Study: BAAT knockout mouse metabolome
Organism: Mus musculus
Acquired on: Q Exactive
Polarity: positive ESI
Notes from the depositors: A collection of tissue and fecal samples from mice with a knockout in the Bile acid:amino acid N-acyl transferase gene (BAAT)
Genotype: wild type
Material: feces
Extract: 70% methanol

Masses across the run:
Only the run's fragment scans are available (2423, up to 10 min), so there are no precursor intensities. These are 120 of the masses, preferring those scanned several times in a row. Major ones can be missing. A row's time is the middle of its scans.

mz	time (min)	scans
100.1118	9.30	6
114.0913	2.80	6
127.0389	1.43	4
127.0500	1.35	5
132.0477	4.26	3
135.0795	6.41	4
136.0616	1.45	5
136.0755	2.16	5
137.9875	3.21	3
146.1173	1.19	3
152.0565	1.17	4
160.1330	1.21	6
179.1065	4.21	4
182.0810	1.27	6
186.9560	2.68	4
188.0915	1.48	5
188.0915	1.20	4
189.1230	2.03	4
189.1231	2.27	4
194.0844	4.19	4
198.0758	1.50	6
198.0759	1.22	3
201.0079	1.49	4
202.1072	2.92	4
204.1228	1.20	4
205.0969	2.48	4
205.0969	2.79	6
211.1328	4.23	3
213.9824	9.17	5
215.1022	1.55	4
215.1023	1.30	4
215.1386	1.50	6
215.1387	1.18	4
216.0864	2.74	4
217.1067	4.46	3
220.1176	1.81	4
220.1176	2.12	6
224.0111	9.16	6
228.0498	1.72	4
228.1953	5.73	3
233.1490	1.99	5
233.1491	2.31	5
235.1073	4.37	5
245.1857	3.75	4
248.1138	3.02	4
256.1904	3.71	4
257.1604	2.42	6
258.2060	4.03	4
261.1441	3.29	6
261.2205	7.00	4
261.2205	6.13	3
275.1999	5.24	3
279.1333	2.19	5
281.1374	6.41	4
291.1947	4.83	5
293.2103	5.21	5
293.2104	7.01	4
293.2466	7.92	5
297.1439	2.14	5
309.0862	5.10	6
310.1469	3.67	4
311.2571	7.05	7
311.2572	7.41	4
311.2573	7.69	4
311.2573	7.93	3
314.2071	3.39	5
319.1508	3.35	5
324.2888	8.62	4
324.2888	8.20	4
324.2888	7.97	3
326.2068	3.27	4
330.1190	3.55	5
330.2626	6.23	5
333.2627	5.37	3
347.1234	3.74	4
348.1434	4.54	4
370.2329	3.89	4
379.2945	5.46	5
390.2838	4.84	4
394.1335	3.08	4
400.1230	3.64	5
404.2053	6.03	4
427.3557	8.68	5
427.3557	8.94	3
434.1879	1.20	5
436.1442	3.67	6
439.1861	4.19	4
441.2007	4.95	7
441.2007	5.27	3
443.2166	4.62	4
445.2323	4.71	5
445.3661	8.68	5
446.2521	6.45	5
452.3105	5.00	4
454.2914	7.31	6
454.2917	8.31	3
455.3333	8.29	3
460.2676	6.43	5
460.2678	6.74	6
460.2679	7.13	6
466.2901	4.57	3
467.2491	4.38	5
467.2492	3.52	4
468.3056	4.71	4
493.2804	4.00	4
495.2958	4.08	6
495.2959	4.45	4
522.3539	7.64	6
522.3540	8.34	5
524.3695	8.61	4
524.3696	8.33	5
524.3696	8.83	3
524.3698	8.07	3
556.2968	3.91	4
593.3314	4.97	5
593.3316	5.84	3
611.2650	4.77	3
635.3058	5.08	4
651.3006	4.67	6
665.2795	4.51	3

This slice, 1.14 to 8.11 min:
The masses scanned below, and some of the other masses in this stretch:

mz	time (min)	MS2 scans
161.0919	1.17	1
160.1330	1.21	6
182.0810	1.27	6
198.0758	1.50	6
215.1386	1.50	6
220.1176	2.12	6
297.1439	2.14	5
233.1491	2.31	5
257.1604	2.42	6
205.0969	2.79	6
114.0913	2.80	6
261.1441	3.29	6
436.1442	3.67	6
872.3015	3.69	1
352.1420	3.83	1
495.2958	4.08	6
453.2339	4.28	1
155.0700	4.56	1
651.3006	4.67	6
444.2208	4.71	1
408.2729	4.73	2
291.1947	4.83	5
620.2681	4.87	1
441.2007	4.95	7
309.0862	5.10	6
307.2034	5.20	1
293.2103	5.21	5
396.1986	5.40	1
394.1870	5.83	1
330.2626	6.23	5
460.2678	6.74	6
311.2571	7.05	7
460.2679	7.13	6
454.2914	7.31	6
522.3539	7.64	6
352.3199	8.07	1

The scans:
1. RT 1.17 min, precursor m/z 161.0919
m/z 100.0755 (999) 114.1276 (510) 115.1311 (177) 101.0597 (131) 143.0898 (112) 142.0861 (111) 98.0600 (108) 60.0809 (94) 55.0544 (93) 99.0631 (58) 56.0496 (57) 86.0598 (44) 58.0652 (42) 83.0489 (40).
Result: Fragments: 101.0597 C5H9O2+, 100.0755 C5H10NO+. Best ion formula, uncertain: C6H13N2O3+.
Possible structures for C6H12N2O3 [M+H]+ (probability): 5-(carbamoylamino)pentanoic acid, NC(=O)NCCCCC(=O)O (0.16); something else (0.84)

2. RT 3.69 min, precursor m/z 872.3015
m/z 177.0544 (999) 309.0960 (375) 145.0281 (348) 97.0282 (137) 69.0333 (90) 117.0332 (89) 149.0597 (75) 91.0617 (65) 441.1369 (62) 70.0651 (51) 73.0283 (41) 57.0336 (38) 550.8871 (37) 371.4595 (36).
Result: Fragments: 309.0960 C15H17O7+, 177.0544 C10H9O3+, 145.0281 C9H5O2+. Likely formula C35H50O24 ([M+NH4]+, ion C35H54NO24+).

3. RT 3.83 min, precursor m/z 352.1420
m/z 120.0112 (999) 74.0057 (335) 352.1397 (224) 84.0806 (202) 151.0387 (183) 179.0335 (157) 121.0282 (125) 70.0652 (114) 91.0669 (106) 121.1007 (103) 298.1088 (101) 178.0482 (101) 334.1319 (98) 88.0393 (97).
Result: Best ion formula, uncertain: C14H26NO7S+. This scan alone may not settle the call.

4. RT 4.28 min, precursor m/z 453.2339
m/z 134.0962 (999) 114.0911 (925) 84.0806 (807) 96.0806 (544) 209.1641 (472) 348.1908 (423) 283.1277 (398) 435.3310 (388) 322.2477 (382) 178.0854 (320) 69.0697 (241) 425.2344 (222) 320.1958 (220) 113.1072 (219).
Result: Fragments with one fitting formula: 134.0962 C9H12N+, 114.0911 C6H12NO+, 96.0806 C6H10N+, 84.0806 C5H10N+, 69.0697 C5H9+. Commonly read as 84.0806 (lysine or pipecolate immonium), though other structures fit.

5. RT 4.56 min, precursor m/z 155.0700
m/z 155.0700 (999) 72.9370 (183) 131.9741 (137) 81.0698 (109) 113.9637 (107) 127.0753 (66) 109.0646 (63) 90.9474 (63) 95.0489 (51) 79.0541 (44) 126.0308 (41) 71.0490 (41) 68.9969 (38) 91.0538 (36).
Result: Neutral losses: CO to 127.0753, CH2O2 to 109.0646, C2H4O2 to 95.0489, C2H2O3 to 81.0698. The ion is C8H11O3+. Possibly formed in the source.

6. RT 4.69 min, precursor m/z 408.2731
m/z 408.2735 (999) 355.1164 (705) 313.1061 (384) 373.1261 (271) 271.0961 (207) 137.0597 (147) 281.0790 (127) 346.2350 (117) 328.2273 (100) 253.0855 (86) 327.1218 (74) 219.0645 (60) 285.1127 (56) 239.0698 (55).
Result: Fragments with one fitting formula: 137.0597 C8H9O2+.

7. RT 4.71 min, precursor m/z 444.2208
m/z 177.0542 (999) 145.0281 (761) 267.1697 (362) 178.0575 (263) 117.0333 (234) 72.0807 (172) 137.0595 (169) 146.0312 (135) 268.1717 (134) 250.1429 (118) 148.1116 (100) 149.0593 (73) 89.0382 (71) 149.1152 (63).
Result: Best ion formula, uncertain: C24H31N2O6+. The selected precursor is its M+1 isotope peak.

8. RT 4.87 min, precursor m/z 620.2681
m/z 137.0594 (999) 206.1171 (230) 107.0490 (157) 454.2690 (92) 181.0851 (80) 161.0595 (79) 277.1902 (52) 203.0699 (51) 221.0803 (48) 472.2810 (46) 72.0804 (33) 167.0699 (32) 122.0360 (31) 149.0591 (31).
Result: Best ion formula, uncertain: C30H39N5NaO8+. This ion alone may not settle the call.

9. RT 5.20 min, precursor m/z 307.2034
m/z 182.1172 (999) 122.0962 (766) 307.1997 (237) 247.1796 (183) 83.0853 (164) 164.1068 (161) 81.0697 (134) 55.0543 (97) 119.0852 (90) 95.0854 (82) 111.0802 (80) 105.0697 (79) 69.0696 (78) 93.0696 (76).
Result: Peaks explained: 247.1796 C15H23N2O+, 182.1172 C10H16NO2+, 122.0962 C8H12N+, 83.0853 C6H11+. Best ion formula, uncertain: C17H27N2O3+.

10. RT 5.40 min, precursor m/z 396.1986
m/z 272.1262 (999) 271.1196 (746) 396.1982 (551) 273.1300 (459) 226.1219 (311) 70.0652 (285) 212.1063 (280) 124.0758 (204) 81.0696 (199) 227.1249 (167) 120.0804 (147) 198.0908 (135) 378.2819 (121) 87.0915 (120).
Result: Likely formula C23H26N2O4 ([M+H]+, ion C23H27N2O4+). The selected precursor is its M+1 isotope peak.

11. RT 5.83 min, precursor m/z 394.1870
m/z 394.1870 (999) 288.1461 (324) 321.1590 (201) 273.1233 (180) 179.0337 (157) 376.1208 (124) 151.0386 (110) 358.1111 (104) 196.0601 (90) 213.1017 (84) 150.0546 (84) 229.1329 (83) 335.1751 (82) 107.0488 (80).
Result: Fragments with one fitting formula: 107.0488 C7H7O+.

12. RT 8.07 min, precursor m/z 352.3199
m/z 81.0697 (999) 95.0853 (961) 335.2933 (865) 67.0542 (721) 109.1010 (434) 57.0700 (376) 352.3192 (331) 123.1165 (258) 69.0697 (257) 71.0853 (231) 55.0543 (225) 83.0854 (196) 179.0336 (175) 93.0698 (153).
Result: Neutral losses: NH3 to 335.2933. Likely formula C22H38O2 ([M+NH4]+, ion C22H42NO2+). Class: Fatty Acyls.

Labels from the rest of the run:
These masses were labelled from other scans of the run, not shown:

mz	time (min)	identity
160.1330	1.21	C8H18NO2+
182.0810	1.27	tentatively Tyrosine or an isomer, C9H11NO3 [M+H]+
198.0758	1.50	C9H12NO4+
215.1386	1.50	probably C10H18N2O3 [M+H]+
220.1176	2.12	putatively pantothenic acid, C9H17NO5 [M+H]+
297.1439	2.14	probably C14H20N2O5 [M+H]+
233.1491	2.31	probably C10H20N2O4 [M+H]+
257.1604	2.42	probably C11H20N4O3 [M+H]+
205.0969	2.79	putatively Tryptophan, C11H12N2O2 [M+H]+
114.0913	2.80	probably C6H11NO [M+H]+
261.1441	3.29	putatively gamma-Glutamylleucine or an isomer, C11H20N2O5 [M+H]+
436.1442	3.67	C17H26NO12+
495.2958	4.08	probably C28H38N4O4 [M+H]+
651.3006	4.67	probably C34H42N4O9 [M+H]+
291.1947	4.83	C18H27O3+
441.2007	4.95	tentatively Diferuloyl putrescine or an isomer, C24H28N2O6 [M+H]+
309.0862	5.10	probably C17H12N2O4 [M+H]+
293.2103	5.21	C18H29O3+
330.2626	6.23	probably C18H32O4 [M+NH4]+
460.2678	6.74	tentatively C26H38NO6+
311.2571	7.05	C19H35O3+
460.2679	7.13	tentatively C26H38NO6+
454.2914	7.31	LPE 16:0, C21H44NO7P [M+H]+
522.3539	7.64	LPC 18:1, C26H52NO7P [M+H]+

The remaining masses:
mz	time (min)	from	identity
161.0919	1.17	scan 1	tentatively C6H13N2O3+
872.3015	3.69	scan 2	probably C35H50O24 [M+NH4]+
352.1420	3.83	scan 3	tentatively C14H26NO7S+
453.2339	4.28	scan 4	unknown
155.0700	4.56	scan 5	C8H11O3+
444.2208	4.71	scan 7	perhaps an isotope peak of C24H31N2O6+
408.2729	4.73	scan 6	unknown
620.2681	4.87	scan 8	tentatively C30H39N5NaO8+
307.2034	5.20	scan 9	tentatively C17H27N2O3+
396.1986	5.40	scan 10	perhaps an isotope peak of C23H27N2O4+
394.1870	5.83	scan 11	unknown
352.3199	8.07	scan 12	probably C22H38O2 [M+NH4]+